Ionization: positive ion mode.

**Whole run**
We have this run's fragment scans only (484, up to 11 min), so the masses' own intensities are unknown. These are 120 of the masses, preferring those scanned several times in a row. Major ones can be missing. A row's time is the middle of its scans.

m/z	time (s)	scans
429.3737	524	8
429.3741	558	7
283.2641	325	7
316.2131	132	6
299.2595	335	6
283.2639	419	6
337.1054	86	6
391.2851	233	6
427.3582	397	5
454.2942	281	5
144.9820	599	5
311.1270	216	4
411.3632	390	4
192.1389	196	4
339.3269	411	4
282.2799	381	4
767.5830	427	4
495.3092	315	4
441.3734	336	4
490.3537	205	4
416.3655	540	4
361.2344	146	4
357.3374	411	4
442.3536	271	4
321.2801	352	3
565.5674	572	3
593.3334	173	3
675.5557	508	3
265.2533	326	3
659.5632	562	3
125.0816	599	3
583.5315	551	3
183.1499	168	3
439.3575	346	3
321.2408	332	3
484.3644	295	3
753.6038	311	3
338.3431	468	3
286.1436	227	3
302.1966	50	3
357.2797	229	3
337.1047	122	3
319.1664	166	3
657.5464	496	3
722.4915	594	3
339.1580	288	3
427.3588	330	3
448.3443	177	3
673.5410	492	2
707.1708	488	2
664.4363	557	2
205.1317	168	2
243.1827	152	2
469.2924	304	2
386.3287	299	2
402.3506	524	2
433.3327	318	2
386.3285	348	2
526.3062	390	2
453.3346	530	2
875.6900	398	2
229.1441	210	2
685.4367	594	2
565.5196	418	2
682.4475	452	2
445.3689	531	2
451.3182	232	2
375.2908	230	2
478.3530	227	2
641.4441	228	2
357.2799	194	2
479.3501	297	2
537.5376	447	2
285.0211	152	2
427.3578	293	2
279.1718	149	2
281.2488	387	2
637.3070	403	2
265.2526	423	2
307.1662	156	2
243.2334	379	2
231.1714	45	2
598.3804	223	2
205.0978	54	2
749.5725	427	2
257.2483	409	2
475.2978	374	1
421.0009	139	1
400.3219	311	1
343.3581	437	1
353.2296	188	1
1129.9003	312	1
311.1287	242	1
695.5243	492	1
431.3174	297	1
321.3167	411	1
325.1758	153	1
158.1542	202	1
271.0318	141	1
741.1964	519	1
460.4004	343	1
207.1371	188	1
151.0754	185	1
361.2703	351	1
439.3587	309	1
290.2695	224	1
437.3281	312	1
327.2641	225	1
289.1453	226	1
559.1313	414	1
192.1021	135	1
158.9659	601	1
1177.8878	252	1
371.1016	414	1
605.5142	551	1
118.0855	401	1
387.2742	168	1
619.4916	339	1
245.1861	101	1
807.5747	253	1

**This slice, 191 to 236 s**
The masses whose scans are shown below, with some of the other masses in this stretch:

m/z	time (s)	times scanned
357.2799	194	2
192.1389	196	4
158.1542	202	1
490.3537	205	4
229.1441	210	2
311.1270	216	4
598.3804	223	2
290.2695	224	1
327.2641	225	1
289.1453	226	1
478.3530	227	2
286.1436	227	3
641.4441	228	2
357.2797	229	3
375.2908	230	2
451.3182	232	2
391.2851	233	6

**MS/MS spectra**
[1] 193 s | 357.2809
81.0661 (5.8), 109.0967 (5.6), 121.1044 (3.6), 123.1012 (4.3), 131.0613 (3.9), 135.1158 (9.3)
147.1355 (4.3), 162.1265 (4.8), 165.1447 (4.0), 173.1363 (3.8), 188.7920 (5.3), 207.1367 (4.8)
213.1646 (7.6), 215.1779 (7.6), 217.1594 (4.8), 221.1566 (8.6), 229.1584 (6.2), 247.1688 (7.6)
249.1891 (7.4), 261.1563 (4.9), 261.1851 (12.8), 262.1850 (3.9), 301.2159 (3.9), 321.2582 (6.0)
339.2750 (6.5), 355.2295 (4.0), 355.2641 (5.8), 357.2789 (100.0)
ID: Ion formula probably C24H37O2+. A better scan would help confirm this.

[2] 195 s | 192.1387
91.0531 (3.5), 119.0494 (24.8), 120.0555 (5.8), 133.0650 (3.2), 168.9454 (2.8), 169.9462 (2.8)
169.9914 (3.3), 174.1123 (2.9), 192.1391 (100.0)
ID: Ion formula C12H18NO+; adduct and structure open. A better scan would help confirm this.
Fragment ions:
91.0531 C7H7+
119.0494 C8H7O+ (loss of C4H11N)
133.0650 C9H9O+ (loss of C3H9N)
192.1391 C12H18NO+ precursor

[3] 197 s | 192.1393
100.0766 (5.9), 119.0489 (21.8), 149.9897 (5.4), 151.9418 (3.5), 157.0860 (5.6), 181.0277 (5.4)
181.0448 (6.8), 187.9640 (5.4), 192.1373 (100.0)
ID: Tentatively DEET, CCN(CC)C(=O)c1cccc(C)c1 (C12H17NO, [M+H]+).

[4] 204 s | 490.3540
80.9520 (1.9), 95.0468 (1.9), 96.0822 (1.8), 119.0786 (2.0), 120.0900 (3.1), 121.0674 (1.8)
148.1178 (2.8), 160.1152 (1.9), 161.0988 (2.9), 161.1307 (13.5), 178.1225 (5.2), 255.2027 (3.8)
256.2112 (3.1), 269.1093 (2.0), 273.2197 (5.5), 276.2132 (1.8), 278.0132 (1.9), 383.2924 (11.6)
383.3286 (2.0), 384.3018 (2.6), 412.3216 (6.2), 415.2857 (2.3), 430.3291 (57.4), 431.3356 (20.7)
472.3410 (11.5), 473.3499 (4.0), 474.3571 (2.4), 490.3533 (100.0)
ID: Likely formula C29H47NO5 ([M+H]+, ion C29H48NO5+). Likely class: Steroids and steroid derivatives.
Fragment ions:
178.1225 C11H16NO+
273.2197 C19H29O+
383.2924 C26H39O2+
412.3216 C27H42NO2+ (loss of C2H6O3)
430.3291 C27H44NO3+ (loss of C2H4O2)
472.3410 C29H46NO4+ (loss of H2O)
490.3533 C29H48NO5+ precursor
Structure candidates for C29H47NO5 [M+H]+, most likely first:
CC(=O)OC1CC(CO)CNC12OC1CC3C4CCC5CC(O)CCC5(C)C4CCC3(C)C1C2C (in silico) 0.15
CC(=O)OC1CCC2(C)C(CCC3C2CCC2(C)C3CC3OC4(NCC(CO)CC4O)C(C)C32)C1 (in silico) 0.03
something else 0.82

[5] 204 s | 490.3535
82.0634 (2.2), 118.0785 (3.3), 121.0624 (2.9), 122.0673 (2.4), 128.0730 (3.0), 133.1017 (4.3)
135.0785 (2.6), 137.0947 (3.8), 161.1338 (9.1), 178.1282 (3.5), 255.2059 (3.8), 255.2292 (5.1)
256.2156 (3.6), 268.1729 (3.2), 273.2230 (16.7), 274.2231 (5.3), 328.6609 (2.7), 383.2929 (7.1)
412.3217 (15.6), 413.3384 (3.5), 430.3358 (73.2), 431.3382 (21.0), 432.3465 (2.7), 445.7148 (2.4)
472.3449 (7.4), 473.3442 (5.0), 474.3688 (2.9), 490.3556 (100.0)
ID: Ion formula C29H48NO5+; adduct and structure open. A better scan would help confirm this.

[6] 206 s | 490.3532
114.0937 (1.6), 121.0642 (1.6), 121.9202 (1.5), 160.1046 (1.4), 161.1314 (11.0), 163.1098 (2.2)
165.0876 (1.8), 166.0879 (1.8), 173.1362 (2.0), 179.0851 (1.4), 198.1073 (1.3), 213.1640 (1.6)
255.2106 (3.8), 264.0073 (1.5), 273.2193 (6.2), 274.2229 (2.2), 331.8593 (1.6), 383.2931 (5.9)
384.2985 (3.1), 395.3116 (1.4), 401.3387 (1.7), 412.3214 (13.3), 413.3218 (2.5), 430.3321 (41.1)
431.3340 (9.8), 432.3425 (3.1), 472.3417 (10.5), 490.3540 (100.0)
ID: Likely formula C29H47NO5 ([M+H]+, ion C29H48NO5+). Likely class: Steroids and steroid derivatives.
Fragment ions:
161.1314 C12H17+
255.2106 C19H27+
273.2193 C19H29O+
383.2931 C26H39O2+
401.3387 C27H45O2+ (loss of C2H3NO3)
412.3214 C27H42NO2+ (loss of C2H6O3)
430.3321 C27H44NO3+ (loss of C2H4O2)
472.3417 C29H46NO4+ (loss of H2O)
490.3540 C29H48NO5+ precursor
Structure candidates for C29H47NO5 [M+H]+, most likely first:
CC(=O)OC1CC(CO)CNC12OC1CC3C4CCC5CC(O)CCC5(C)C4CCC3(C)C1C2C (in silico) 0.15
CC(=O)OC1CCC2(C)C(CCC3C2CCC2(C)C3CC3OC4(NCC(CO)CC4O)C(C)C32)C1 (in silico) 0.03
something else 0.82

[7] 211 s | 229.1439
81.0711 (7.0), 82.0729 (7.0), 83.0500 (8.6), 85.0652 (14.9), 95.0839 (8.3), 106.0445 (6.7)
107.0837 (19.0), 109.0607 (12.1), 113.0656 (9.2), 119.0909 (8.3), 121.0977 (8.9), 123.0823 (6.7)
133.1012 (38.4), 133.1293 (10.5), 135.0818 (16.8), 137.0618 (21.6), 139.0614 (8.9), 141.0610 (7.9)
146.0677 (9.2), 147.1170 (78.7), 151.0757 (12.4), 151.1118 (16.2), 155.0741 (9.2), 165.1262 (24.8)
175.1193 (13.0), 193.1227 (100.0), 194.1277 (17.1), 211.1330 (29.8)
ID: Likely formula C12H20O4 ([M+H]+, ion C12H21O4+).
Fragment ions:
83.0500 C5H7O+
85.0652 C5H9O+
133.1012 C10H13+
147.1170 C11H15+
151.0757 C9H11O2+
151.1118 C10H15O+ (loss of C2H6O3)
165.1262 C11H17O+ (loss of CH2O2 + H2O)
193.1227 C12H17O2+ (loss of 2 H2O)
211.1330 C12H19O3+ (loss of H2O)

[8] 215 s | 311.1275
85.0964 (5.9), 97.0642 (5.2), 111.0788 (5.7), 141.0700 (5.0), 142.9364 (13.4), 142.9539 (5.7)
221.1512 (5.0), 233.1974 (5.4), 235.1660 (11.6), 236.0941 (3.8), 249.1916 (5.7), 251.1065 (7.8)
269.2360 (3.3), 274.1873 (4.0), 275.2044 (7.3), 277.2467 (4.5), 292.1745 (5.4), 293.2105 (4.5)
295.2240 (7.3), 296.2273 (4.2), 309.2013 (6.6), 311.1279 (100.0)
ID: Losses from the precursor: C2H4O2 to 251.1065, C2H5NO2 to 236.0941. Low-mass fragments fit 141.0700 C11H9+.

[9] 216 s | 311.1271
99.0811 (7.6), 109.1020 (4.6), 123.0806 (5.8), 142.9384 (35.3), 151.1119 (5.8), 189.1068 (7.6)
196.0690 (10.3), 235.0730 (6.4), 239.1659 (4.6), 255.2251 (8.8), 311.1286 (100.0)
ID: Low-mass fragments fit 109.1020 C8H13+, 99.0811 C6H11O+.

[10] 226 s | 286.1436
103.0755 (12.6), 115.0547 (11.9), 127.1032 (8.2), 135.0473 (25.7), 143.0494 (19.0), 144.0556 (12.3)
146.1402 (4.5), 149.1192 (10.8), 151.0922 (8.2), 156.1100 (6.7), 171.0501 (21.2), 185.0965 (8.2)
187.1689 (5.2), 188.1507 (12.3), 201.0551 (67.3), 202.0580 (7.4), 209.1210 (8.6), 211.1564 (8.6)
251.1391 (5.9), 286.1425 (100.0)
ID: [M+H]+ of C17H19NO3; probably Piperine, O=C(C=CC=Cc1ccc2c(c1)OCO2)N1CCCCC1 or a near isomer. Likely class: Benzodioxoles.
Fragment ions:
103.0755 C5H11O2+
115.0547 C9H7+
143.0494 C10H7O+
149.1192 C10H15N+•
185.0965 C13H13O+
201.0551 C12H9O3+ (loss of C5H11N)
209.1210 C15H15N+•
286.1425 C17H20NO3+ precursor
Structure candidates for C17H19NO3 [M+H]+, most likely first:
Piperine, O=C(C=CC=Cc1ccc2c(c1)OCO2)N1CCCCC1 0.39
something else 0.61

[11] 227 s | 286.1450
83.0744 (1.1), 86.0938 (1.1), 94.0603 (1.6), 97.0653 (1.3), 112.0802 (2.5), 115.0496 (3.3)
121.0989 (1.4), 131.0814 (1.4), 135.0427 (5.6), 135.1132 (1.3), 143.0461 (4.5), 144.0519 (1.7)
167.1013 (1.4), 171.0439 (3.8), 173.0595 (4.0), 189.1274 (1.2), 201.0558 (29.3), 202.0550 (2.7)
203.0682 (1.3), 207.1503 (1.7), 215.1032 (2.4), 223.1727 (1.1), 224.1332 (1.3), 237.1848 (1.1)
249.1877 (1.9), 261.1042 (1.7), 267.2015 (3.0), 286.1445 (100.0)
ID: Ion formula C17H20NO3+; adduct and structure open. Likely class: Benzodioxoles.
Fragment ions:
97.0653 C6H9O+
171.0439 C11H7O2+
173.0595 C11H9O2+
189.1274 C13H17O+ (loss of C4H3NO2)
201.0558 C12H9O3+ (loss of C5H11N)
286.1445 C17H20NO3+ precursor

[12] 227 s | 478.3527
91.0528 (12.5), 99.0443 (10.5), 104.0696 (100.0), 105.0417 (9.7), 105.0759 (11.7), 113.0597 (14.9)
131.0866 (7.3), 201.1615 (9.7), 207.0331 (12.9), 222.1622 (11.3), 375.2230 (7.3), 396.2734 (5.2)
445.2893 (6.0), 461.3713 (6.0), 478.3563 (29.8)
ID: Ion formula probably C28H48NO5+. Likely class: Steroids and steroid derivatives.
Fragment ions:
99.0443 C5H7O2+
104.0696 C4H10NO2+
113.0597 C6H9O2+
222.1622 C14H22O2+•
396.2734 C22H38NO5+ (loss of C6H10)
478.3563 C28H48NO5+ precursor
Structure candidates for C28H47NO5 [M+H]+, most likely first:
CC(CNC(=O)CCC(C)C1CCC2C3C(O)CC4CC(O)CCC4(C)C3CCC12C)C(=O)O 0.13
CC(CC(=O)O)NC(=O)CCC(C)C1CCC2C3C(O)CC4CC(O)CCC4(C)C3CCC12C 0.07
CC(CCC(=O)N(C)CCC(=O)O)C1CCC2C3C(O)CC4CC(O)CCC4(C)C3CCC12C 0.03
CCOC(=O)CNC(=O)CCC(C)C1CCC2C3C(O)CC4CC(O)CCC4(C)C3CCC12C 0.03
something else 0.74

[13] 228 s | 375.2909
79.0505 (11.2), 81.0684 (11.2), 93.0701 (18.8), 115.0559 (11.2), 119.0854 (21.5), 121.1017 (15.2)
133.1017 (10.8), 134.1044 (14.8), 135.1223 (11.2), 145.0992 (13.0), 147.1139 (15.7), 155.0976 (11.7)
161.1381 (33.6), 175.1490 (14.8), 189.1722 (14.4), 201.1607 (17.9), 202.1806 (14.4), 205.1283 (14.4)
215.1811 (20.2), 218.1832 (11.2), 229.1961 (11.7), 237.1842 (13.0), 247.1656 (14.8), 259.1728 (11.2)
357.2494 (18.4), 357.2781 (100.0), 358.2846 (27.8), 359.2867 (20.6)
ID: Ion formula C24H39O3+; adduct and structure open. Some main peaks are unassigned, so the spectrum may be mixed.

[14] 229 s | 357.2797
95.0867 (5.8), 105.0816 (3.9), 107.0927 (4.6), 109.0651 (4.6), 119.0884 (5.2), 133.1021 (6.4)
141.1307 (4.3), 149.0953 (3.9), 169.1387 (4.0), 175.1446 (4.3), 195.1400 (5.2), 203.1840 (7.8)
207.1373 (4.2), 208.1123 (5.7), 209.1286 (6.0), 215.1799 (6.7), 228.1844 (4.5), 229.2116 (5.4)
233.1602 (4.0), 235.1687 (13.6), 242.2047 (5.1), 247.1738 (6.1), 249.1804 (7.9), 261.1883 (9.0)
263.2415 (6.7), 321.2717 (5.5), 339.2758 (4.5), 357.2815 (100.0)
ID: Low-mass fragments fit 133.1021 C10H13+, 109.0651 C7H9O+.

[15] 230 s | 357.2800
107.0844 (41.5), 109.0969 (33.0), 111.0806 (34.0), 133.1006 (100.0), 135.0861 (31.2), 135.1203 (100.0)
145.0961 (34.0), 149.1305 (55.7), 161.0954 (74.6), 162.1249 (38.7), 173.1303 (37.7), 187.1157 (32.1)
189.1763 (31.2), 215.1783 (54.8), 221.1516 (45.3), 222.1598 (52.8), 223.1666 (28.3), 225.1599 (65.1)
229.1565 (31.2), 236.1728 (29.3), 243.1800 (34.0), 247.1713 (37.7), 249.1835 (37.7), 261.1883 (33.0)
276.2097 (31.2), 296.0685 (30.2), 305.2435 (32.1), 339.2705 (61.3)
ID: Losses from the precursor: H2O to 339.2705. Low-mass fragments fit 145.0961 C6H13N2O2+, 133.1006 C10H13+.

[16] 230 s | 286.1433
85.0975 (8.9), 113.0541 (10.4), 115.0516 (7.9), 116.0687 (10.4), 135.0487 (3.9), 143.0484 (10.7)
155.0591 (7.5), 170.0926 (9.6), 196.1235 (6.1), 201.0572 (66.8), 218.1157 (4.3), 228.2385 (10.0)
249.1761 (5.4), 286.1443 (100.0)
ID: Ion formula C17H20NO3+; adduct and structure open.

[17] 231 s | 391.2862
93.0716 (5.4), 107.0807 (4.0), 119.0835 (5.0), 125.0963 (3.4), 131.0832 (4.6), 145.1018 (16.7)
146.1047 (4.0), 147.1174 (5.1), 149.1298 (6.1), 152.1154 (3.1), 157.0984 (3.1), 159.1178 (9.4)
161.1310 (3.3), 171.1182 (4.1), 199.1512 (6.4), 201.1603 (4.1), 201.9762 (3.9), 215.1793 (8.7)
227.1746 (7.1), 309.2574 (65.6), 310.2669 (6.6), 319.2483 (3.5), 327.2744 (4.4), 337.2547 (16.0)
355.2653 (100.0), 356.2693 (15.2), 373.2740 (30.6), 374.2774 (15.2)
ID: Ion formula C24H39O4+; adduct and structure open. A better scan would help confirm this.

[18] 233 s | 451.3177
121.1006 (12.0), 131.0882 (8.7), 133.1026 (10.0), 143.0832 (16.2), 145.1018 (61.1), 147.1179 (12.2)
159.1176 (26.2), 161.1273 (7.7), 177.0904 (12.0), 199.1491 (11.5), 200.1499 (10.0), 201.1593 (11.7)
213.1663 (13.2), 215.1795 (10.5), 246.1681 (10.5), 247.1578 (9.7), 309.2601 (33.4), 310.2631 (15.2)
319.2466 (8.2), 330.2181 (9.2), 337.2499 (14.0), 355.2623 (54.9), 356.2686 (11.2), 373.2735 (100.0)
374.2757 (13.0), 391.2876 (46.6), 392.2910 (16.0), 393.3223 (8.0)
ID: Low-mass fragments fit 159.1176 C12H15+, 145.1018 C11H13+, 121.1006 C9H13+.

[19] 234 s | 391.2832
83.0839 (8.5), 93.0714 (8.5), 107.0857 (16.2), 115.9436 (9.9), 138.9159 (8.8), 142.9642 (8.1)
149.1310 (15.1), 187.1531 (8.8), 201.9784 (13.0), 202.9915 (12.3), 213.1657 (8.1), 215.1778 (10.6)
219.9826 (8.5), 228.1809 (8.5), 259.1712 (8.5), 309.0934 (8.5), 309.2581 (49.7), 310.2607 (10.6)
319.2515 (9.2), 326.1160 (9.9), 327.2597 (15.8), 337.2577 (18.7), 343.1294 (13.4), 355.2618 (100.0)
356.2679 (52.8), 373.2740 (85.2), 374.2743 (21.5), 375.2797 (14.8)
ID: Ion formula C24H39O4+; adduct and structure open.
Fragment ions:
107.0857 C8H11+
215.1778 C16H23+
309.2581 C23H33+
355.2618 C24H35O2+ (loss of 2 H2O)
373.2740 C24H37O3+ (loss of H2O)

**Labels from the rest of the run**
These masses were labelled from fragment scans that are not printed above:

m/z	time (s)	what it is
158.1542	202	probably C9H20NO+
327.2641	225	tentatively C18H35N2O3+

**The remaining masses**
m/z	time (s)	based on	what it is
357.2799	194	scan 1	tentatively C24H37O2+
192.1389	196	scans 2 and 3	tentatively DEET, C12H17NO [M+H]+
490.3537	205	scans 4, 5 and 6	probably C29H47NO5 [M+H]+
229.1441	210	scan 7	probably C12H20O4 [M+H]+
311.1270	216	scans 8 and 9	not assigned
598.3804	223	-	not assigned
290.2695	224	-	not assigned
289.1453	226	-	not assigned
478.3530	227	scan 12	tentatively C28H48NO5+
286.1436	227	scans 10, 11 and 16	likely Piperine or an isomer, C17H19NO3 [M+H]+
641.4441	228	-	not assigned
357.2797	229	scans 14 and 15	not assigned
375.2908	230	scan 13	probably C24H39O3+ (the spectrum may be mixed)
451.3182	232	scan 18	not assigned
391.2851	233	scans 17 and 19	probably C24H39O4+